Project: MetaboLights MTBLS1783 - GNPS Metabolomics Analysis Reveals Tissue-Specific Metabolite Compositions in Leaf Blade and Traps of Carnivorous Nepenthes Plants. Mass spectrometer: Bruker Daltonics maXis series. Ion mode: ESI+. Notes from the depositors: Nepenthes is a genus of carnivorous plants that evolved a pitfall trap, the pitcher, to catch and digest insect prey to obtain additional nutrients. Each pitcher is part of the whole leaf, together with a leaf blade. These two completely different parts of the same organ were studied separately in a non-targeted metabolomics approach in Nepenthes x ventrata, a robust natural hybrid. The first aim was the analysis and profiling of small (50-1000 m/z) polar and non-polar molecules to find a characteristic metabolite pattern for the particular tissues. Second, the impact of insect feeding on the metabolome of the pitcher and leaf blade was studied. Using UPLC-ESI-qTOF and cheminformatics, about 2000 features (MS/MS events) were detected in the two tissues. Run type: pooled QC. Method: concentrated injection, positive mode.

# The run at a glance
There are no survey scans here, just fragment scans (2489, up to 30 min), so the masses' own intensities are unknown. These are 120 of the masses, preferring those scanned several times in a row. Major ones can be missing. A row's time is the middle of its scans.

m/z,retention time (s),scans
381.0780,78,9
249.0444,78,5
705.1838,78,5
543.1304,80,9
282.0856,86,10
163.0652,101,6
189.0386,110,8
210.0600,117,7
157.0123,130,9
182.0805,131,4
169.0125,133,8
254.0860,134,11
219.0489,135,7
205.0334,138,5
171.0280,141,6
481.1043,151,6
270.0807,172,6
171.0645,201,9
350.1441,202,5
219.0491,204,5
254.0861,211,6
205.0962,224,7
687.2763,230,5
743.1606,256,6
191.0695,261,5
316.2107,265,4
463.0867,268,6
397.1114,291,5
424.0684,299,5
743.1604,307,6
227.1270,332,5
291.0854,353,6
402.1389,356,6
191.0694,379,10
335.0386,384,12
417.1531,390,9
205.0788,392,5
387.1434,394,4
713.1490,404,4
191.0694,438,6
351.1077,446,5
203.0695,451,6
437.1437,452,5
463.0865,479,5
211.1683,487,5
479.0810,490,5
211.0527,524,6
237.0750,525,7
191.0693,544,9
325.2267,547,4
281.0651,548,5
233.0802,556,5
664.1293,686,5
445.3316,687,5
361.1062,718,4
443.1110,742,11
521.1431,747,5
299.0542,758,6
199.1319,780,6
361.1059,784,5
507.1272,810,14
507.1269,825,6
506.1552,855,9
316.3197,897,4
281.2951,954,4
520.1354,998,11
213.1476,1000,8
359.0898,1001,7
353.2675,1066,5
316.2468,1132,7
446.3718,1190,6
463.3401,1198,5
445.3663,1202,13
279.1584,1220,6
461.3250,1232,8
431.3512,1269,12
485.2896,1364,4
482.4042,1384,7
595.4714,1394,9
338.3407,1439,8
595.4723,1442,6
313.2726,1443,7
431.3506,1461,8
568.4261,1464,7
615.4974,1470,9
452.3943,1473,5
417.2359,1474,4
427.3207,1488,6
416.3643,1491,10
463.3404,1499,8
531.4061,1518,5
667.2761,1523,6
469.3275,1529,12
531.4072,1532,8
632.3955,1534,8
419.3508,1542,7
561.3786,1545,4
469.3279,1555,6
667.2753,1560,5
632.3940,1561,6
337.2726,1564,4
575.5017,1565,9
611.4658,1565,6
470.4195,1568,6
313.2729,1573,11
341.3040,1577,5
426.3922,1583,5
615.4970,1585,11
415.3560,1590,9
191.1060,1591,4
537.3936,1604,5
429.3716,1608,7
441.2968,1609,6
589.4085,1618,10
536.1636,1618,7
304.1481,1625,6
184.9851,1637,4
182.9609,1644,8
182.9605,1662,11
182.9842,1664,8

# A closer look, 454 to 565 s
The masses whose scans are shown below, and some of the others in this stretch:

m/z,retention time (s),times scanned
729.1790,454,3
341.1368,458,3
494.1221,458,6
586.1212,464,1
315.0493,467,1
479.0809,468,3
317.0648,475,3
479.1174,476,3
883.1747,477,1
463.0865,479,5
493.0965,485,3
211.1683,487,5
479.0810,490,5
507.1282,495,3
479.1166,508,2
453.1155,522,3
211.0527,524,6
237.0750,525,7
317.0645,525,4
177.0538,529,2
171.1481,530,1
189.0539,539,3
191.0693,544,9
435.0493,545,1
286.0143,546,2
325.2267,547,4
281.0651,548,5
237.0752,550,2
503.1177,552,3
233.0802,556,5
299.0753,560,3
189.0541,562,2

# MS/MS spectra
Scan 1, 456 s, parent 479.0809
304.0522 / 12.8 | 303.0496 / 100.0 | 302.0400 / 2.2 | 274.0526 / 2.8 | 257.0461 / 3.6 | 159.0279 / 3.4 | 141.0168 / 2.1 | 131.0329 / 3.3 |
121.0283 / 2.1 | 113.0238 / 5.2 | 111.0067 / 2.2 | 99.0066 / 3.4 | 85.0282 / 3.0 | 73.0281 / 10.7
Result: Likely Quercetin-3-O-glucuronide, O=C(O)C1OC(Oc2c(-c3ccc(O)c(O)c3)oc3cc(O)cc(O)c3c2=O)C(O)C(O)C1O or a close isomer (C21H18O13, [M+H]+). Class: Flavonoids.
Fragment ions: 303.0496: C15H11O7+; 113.0238: C5H5O3+; 73.0281: C3H5O2+

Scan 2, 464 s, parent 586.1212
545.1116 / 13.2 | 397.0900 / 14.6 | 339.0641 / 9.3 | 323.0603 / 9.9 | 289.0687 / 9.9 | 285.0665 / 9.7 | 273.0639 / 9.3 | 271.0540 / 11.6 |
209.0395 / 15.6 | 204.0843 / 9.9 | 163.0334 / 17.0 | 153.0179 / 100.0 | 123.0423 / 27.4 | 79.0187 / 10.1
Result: Tentative composition C24H28NO14S+. This scan alone may not settle the call.
Fragment ions: 397.0900: C21H17O8+; 323.0603: C11H15O11+; 289.0687: C19H13OS+; 273.0639: C8H17O8S+; 204.0843: C12H14NS+; 153.0179: C7H5O4+; 79.0187: C5H3O+

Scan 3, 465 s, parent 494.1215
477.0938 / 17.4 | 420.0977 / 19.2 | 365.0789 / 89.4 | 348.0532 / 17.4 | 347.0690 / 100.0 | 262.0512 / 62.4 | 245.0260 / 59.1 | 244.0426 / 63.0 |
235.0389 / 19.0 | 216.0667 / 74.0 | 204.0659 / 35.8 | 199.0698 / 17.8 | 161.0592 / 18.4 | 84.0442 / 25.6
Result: Tentative composition C21H24N3O9S+.
Fragment ions: 477.0938: C21H21N2O9S+ loss of NH3; 420.0977: C19H20N2O7S+•; 365.0789: C16H17N2O6S+; 348.0532: C16H14NO6S+; 347.0690: C16H15N2O5S+; 245.0260: C13H9O3S+; 244.0426: C13H10NO2S+; 204.0659: C11H10NO3+; 161.0592: C10H9O2+; 84.0442: C4H6NO+
Chance of each structure for C21H23N3O9S [M+H]+: CC1=C(SCC(NC(=O)CCC(N)C(=O)O)C(=O)NCC(=O)O)C(=O)c2c(O)cccc2C1=O, p=0.12; not listed, p=0.88

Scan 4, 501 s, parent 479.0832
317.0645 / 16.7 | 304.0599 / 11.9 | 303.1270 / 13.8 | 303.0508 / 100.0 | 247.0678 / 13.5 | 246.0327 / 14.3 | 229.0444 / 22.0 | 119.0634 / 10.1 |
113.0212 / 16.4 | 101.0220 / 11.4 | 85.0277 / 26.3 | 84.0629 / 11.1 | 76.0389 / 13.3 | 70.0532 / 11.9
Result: Fragments with one fitting formula: 85.0277 C4H5O2+, 76.0389 C2H6NO2+.

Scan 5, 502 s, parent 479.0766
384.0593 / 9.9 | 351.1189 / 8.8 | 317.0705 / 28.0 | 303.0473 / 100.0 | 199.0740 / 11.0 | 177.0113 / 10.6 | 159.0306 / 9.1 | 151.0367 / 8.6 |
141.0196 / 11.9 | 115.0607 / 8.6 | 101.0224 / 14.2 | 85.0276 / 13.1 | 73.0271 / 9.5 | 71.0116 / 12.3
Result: Mass differences fit C6H8O6 to 303.0473. Fragments with one fitting formula: 85.0276 C4H5O2+.

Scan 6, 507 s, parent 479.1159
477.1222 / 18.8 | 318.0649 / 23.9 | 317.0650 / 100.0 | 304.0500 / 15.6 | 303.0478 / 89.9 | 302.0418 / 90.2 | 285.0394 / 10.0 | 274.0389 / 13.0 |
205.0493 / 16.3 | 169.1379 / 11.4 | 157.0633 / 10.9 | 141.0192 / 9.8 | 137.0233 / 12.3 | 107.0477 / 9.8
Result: The ion is C22H23O12+. This scan alone may not settle the call.
Fragment ions: 317.0650: C16H13O7+; 302.0418: C15H10O7+•; 285.0394: C15H9O6+; 205.0493: C11H9O4+; 137.0233: C7H5O3+

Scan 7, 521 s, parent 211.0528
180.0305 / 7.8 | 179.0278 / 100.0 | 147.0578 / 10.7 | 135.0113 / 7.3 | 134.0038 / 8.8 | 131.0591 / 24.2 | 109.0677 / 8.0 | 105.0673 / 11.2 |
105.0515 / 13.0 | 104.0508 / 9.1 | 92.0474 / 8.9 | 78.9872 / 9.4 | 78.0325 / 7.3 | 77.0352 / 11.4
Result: C9H11N2O2S+; most likely C9H10N2O2S as [M+H]+. No structure assigned. This scan alone may not settle the call.
Fragment ions: 179.0278: C8H7N2OS+ loss of CH4O

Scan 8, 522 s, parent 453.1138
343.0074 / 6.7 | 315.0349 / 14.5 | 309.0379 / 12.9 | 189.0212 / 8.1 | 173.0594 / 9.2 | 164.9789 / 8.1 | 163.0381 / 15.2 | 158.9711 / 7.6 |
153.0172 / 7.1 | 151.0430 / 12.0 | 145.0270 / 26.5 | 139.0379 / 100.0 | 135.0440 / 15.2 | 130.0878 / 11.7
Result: Tentative composition C24H21O9+. This scan alone may not settle the call.
Fragment ions: 309.0379: C17H9O6+; 173.0594: C11H9O2+; 163.0381: C9H7O3+; 153.0172: C7H5O4+; 139.0379: C7H7O3+; 135.0440: C8H7O2+
Chance of each structure for C24H20O9 [M+H]+: CC(=O)Oc1ccccc1C(=O)OC1Cc2c(O)cc(O)cc2OC1c1ccc(O)c(O)c1, p=0.17; Epigallocatechin 3-O-p-coumarate, O=C(C=Cc1ccc(O)cc1)OC1Cc2c(O)cc(O)cc2OC1c1cc(O)c(O)c(O)c1, p=0.10; O=C(C=Cc1ccccc1O)OC1Cc2c(O)cc(O)cc2OC1c1cc(O)c(O)c(O)c1, p=0.03; Cc1c(O)cc(C=CC(=O)O)c2cc(C3Oc4cc(O)cc(O)c4CC3O)cc(=O)c(O)c12, p=0.03; not listed, p=0.67

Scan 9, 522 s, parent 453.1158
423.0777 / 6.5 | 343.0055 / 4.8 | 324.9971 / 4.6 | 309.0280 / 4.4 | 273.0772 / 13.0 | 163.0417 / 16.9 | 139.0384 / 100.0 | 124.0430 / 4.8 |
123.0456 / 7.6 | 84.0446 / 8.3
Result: Tentative composition C24H21O9+. This scan alone may not settle the call.
Fragment ions: 139.0384: C7H7O3+
Chance of each structure for C24H20O9 [M+H]+: CC(=O)Oc1ccccc1C(=O)OC1Cc2c(O)cc(O)cc2OC1c1ccc(O)c(O)c1, p=0.17; Epigallocatechin 3-O-p-coumarate, O=C(C=Cc1ccc(O)cc1)OC1Cc2c(O)cc(O)cc2OC1c1cc(O)c(O)c(O)c1, p=0.10; O=C(C=Cc1ccccc1O)OC1Cc2c(O)cc(O)cc2OC1c1cc(O)c(O)c(O)c1, p=0.03; Cc1c(O)cc(C=CC(=O)O)c2cc(C3Oc4cc(O)cc(O)c4CC3O)cc(=O)c(O)c12, p=0.03; not listed, p=0.67

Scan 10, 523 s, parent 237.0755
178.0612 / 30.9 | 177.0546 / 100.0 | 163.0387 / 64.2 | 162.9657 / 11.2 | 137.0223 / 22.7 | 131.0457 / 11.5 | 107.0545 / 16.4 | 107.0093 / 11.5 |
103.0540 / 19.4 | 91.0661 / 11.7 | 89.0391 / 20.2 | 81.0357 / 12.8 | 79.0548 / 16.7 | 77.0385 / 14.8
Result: Tentative composition C12H13O5+. This scan alone may not settle the call.
Fragment ions: 177.0546: C10H9O3+ loss of C2H4O2; 163.0387: C9H7O3+ loss of C3H6O2; 137.0223: C7H5O3+; 103.0540: C8H7+; 89.0391: C7H5+; 79.0548: C6H7+; 77.0385: C6H5+
Chance of each structure for C12H12O5 [M+H]+: O-acetylferulic acid, COc1cc(C=CC(=O)O)ccc1OC(C)=O, p=0.11; not listed, p=0.89

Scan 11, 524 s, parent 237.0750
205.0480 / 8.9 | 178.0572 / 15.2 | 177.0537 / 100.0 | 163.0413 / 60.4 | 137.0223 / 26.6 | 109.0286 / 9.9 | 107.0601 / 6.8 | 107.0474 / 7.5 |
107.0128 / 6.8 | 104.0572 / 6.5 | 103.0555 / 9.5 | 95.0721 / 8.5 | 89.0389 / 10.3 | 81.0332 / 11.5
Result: Tentative composition C12H13O5+. This scan alone may not settle the call.
Fragment ions: 177.0537: C10H9O3+ loss of C2H4O2; 137.0223: C7H5O3+; 109.0286: C6H5O2+; 89.0389: C7H5+; 81.0332: C5H5O+
Chance of each structure for C12H12O5 [M+H]+: O-acetylferulic acid, COc1cc(C=CC(=O)O)ccc1OC(C)=O, p=0.11; not listed, p=0.89

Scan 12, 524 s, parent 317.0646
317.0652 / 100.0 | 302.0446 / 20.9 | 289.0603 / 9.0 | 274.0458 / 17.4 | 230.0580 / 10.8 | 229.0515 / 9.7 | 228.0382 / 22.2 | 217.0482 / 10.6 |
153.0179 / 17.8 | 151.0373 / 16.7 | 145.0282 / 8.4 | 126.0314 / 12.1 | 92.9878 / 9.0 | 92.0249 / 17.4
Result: The ion is C16H13O7+.

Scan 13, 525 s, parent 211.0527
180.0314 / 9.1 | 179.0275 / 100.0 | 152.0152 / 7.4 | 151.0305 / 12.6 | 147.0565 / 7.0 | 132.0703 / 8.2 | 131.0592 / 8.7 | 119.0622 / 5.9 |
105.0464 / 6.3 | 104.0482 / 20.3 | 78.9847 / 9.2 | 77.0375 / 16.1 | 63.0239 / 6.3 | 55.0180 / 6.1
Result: C9H11N2O2S+; most likely C9H10N2O2S as [M+H]+. No structure assigned. This scan alone may not settle the call.
Fragment ions: 179.0275: C8H7N2OS+ loss of CH4O; 78.9847: CH3O2S+; 55.0180: C3H3O+

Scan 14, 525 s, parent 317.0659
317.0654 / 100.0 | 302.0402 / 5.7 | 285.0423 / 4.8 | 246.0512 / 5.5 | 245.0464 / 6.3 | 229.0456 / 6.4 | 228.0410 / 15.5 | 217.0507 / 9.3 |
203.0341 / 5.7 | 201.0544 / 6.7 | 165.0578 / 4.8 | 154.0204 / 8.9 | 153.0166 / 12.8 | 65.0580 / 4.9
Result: The ion is C16H13O7+. This scan alone may not settle the call.

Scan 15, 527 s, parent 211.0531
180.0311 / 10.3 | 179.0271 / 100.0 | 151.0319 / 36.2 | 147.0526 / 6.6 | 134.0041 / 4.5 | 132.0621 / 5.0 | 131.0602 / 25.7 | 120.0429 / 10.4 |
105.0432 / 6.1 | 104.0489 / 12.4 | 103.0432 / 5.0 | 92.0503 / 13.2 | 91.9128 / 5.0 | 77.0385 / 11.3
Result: C9H11N2O2S+; most likely C9H10N2O2S as [M+H]+. No structure assigned. This scan alone may not settle the call.
Fragment ions: 179.0271: C8H7N2OS+ loss of CH4O; 151.0319: C7H7N2S+ loss of C2H4O2; 131.0602: C8H7N2+ loss of CH4O2S; 104.0489: C7H6N+; 92.0503: C6H6N+; 77.0385: C6H5+

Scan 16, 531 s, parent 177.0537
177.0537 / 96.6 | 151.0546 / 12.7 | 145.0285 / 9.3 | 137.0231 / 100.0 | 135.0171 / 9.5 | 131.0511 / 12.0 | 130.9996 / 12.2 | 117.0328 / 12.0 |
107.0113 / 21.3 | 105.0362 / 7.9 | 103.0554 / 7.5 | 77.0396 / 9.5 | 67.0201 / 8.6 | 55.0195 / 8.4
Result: C10H9O3+; most likely C10H8O3 as [M+H]+. No structure assigned.
Fragment ions: 177.0537: C10H9O3+ (precursor); 145.0285: C9H5O2+ loss of CH4O; 137.0231: C7H5O3+ loss of C3H4; 117.0328: C8H5O+ loss of C2H4O2
Chance of each structure for C10H8O3 [M+H]+: 2-methylidenechromene-7,8-diol, C=C1C=Cc2ccc(O)c(O)c2O1, p=0.05; 7-hydroxy-2-methylidenechromen-4-one, C=C1CC(=O)c2ccc(O)cc2O1, p=0.04; 5-hydroxy-2-methylchromone, Cc1cc(=O)c2c(O)cccc2o1, p=0.03; not listed, p=0.88

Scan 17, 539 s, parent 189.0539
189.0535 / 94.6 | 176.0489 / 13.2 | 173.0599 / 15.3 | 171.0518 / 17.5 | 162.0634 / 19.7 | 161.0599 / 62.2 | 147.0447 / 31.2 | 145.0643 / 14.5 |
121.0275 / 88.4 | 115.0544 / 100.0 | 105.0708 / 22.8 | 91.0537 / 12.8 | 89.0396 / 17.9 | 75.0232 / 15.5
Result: [M+H]+ of C11H8O3; best candidate, uncertain: Plumbagin, CC1=CC(=O)c2c(O)cccc2C1=O. Class: Naphthalenes. This scan alone may not settle the call.
Fragment ions: 189.0535: C11H9O3+ (precursor); 161.0599: C10H9O2+ loss of CO; 147.0447: C9H7O2+ loss of C2H2O; 145.0643: C10H9O+ loss of CO2; 121.0275: C7H5O2+ loss of C4H4O; 115.0544: C9H7+ loss of C2H2O3; 91.0537: C7H7+ loss of C4H2O3
Chance of each structure for C11H8O3 [M+H]+: Plumbagin, CC1=CC(=O)c2c(O)cccc2C1=O, p=0.55; Isoplumbagin, CC1=CC(=O)c2cccc(O)c2C1=O, p=0.06; not listed, p=0.39

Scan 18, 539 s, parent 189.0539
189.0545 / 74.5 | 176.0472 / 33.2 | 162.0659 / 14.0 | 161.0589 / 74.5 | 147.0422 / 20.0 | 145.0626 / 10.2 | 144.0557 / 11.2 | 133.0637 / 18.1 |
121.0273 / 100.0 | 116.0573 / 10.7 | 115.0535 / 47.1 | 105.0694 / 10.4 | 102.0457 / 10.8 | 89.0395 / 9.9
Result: The ion is C11H9O3+. Class: Naphthalenes. This scan alone may not settle the call.
Fragment ions: 189.0545: C11H9O3+ (precursor); 176.0472: C10H8O3+•; 161.0589: C10H9O2+ loss of CO; 133.0637: C9H9O+ loss of C2O2; 115.0535: C9H7+ loss of C2H2O3; 105.0694: C8H9+ loss of C3O3; 102.0457: C8H6+•

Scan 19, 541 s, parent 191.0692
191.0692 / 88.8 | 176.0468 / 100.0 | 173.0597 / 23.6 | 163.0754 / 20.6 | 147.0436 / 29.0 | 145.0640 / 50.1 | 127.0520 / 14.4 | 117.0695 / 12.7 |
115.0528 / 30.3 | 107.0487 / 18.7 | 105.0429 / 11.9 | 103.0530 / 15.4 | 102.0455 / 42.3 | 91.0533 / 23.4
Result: Tentative composition C11H11O3+. This ion alone may not settle the call.
Fragment ions: 191.0692: C11H11O3+ (precursor); 176.0468: C10H8O3+•; 173.0597: C11H9O2+ loss of H2O; 163.0754: C10H11O2+ loss of CO; 147.0436: C9H7O2+ loss of C2H4O; 145.0640: C10H9O+ loss of CH2O2; 117.0695: C9H9+ loss of C2H2O3; 107.0487: C7H7O+ loss of C4H4O2; 102.0455: C8H6+•; 91.0533: C7H7+

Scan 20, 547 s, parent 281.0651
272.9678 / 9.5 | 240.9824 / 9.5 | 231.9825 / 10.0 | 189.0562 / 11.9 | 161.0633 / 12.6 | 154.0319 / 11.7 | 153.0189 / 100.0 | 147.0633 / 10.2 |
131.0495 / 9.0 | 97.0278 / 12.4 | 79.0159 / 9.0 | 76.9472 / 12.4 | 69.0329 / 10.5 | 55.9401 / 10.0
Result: The ion is C13H13O7+. This scan alone may not settle the call.
Fragment ions: 153.0189: C7H5O4+; 131.0495: C9H7O+; 97.0278: C5H5O2+; 69.0329: C4H5O+

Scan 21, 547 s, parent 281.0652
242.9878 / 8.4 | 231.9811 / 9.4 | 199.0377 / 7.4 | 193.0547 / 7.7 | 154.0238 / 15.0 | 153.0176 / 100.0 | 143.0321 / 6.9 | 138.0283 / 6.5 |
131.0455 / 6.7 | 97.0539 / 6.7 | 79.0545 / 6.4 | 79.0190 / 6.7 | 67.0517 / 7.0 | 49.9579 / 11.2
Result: The ion is C13H13O7+. This scan alone may not settle the call.
Fragment ions: 153.0176: C7H5O4+; 79.0545: C6H7+

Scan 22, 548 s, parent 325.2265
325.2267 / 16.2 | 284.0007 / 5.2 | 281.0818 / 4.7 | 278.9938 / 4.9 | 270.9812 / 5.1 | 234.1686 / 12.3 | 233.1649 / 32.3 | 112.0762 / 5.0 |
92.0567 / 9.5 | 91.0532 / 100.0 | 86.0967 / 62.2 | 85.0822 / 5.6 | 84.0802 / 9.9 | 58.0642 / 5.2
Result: The ion is C21H29N2O+. This scan alone may not settle the call.
Fragment ions: 325.2267: C21H29N2O+ (precursor); 233.1649: C14H21N2O+ loss of C7H8; 112.0762: C6H10NO+; 91.0532: C7H7+; 86.0967: C5H12N+; 84.0802: C5H10N+; 58.0642: C3H8N+

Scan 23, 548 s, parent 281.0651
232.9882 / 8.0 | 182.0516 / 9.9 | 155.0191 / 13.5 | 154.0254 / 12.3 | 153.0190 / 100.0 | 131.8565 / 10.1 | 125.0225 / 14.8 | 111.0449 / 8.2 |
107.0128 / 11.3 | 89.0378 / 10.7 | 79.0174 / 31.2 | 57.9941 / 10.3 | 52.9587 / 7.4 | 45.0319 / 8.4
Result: Tentative composition C13H13O7+. Class: Benzene and substituted derivatives.
Fragment ions: 154.0254: C7H6O4+•; 153.0190: C7H5O4+; 125.0225: C6H5O3+; 111.0449: C6H7O2+; 89.0378: C7H5+; 79.0174: C5H3O+

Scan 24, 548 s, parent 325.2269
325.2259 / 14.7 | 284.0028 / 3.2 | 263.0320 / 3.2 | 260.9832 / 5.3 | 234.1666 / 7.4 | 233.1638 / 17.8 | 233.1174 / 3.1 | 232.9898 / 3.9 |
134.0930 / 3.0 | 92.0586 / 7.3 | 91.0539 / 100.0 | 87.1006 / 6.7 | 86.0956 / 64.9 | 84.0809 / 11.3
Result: The ion is C21H29N2O+. This scan alone may not settle the call.
Fragment ions: 325.2259: C21H29N2O+ (precursor); 233.1638: C14H21N2O+ loss of C7H8; 91.0539: C7H7+; 86.0956: C5H12N+; 84.0809: C5H10N+

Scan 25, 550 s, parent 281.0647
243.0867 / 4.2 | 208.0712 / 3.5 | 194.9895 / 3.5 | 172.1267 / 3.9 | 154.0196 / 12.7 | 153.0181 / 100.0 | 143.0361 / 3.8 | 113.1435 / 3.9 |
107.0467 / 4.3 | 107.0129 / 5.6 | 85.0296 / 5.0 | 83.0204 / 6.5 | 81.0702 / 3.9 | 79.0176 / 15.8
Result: The ion is C13H13O7+. This scan alone may not settle the call.
Fragment ions: 153.0181: C7H5O4+; 79.0176: C5H3O+

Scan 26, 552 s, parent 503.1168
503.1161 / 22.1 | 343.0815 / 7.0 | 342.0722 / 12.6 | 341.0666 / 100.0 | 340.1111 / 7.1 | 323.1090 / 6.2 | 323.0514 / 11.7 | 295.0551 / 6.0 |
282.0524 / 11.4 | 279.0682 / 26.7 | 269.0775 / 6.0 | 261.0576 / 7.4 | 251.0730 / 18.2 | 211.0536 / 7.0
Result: Tentative composition C24H23O12+. This scan alone may not settle the call.
Fragment ions: 503.1161: C24H23O12+ (precursor); 343.0815: C18H15O7+; 341.0666: C18H13O7+; 282.0524: C16H10O5+•
Chance of each structure for C24H22O12 [M+H]+: O=C(O)C1=CC2=C(OC3OC(CO)C(O)C(O)C3O)C(c3ccc(O)cc3)Oc3cc(O)cc(c32)O1, p=0.10; Cc1cc2c(OC3OC(CO)C(O)C(O)C3O)c(-c3cc(O)c(O)c(O)c3)oc3cc(=O)cc(o1)c32, p=0.09; not listed, p=0.81

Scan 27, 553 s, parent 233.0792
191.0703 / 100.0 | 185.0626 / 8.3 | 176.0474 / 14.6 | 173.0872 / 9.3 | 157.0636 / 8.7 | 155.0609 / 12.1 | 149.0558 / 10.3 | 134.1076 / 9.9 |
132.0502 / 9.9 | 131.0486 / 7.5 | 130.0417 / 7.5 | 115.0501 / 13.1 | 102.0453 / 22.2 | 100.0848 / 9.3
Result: C13H13O4+; most likely C13H12O4 as [M+H]+. No structure assigned. This scan alone may not settle the call.
Fragment ions: 191.0703: C11H11O3+ loss of C2H2O; 176.0474: C10H8O3+•; 131.0486: C9H7O+

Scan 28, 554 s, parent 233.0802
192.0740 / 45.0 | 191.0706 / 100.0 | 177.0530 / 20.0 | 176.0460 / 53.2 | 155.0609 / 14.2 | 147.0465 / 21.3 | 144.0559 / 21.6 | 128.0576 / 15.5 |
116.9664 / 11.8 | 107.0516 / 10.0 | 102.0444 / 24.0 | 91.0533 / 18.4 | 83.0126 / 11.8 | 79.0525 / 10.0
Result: C13H13O4+; most likely C13H12O4 as [M+H]+. No structure assigned. This scan alone may not settle the call.
Fragment ions: 191.0706: C11H11O3+ loss of C2H2O; 176.0460: C10H8O3+•; 144.0559: C10H8O+•; 91.0533: C7H7+; 83.0126: C4H3O2+

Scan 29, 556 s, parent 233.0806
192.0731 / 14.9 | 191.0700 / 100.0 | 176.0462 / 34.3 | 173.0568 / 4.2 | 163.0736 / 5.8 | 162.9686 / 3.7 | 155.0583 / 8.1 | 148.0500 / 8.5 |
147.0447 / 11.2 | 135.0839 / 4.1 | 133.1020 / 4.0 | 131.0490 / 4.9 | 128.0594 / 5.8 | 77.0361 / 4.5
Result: C13H13O4+; most likely C13H12O4 as [M+H]+. No structure assigned. This scan alone may not settle the call.
Fragment ions: 191.0700: C11H11O3+ loss of C2H2O; 176.0462: C10H8O3+•; 147.0447: C9H7O2+ loss of C4H6O2; 133.1020: C10H13+ loss of C3O4; 131.0490: C9H7O+

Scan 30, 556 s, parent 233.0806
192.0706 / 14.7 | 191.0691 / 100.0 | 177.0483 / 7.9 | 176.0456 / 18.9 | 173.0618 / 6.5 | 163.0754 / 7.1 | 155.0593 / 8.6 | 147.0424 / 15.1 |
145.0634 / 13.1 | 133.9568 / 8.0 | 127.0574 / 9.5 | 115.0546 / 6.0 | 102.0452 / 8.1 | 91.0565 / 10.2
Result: C13H13O4+; most likely C13H12O4 as [M+H]+. No structure assigned. This scan alone may not settle the call.
Fragment ions: 191.0691: C11H11O3+ loss of C2H2O; 163.0754: C10H11O2+ loss of C3H2O2; 115.0546: C9H7+

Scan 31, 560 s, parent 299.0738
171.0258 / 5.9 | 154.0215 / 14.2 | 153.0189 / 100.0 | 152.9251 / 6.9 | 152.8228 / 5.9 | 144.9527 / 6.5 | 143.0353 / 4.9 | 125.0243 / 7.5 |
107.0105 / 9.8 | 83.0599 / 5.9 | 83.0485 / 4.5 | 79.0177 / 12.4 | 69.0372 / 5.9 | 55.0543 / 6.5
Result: C13H15O8+; most likely C13H14O8 as [M+H]+. No structure assigned. This scan alone may not settle the call.
Fragment ions: 153.0189: C7H5O4+; 83.0485: C5H7O+; 79.0177: C5H3O+; 55.0543: C4H7+

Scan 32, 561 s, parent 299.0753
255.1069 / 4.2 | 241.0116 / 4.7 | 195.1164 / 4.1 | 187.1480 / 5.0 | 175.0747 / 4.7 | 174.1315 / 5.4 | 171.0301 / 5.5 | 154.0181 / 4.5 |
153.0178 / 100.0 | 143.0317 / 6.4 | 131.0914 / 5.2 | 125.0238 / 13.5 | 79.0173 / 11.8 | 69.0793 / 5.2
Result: C13H15O8+; most likely C13H14O8 as [M+H]+. No structure assigned. This scan alone may not settle the call.
Fragment ions: 175.0747: C11H11O2+; 153.0178: C7H5O4+; 125.0238: C6H5O3+; 79.0173: C5H3O+

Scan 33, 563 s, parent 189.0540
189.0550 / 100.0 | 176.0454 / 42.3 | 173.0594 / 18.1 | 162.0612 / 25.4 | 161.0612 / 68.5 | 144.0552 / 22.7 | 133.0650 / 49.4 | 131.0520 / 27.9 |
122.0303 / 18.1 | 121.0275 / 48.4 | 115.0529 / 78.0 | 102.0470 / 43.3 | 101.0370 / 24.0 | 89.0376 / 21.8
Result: The ion is C11H9O3+. This scan alone may not settle the call.

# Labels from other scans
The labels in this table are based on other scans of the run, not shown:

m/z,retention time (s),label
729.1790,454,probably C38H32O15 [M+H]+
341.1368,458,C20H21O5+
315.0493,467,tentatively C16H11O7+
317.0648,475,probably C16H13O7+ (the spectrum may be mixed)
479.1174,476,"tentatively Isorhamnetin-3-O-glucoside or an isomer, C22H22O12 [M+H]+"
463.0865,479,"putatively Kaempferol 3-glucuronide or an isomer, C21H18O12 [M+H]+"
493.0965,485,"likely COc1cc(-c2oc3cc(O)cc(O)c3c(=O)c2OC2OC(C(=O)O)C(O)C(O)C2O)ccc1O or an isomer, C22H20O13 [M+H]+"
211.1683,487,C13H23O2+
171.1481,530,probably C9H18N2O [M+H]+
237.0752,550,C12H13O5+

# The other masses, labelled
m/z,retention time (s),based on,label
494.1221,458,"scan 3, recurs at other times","tentatively C21H24N3O9S+ (perhaps background, or a peak's tail)"
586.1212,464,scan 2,tentatively C24H28NO14S+
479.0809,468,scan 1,"likely Quercetin-3-O-glucuronide or an isomer, C21H18O13 [M+H]+"
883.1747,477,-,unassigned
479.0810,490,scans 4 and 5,unassigned
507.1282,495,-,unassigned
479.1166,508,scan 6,probably C22H23O12+
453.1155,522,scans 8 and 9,tentatively C24H21O9+
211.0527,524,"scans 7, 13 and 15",probably C9H10N2O2S [M+H]+
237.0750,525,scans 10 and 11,tentatively C12H13O5+
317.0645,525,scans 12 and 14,probably C16H13O7+
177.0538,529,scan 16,probably C10H8O3 [M+H]+
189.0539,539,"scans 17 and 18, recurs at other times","tentatively Plumbagin, C11H8O3 [M+H]+ (perhaps background, or a peak's tail)"
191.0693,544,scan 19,tentatively C11H11O3+
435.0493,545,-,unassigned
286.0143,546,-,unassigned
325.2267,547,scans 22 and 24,probably C21H29N2O+
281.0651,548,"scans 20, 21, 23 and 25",probably C13H13O7+
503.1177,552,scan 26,tentatively C24H23O12+
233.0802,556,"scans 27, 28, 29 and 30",probably C13H12O4 [M+H]+
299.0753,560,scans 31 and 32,probably C13H14O8 [M+H]+
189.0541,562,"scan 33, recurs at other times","probably C11H9O3+ (perhaps background, or a peak's tail)"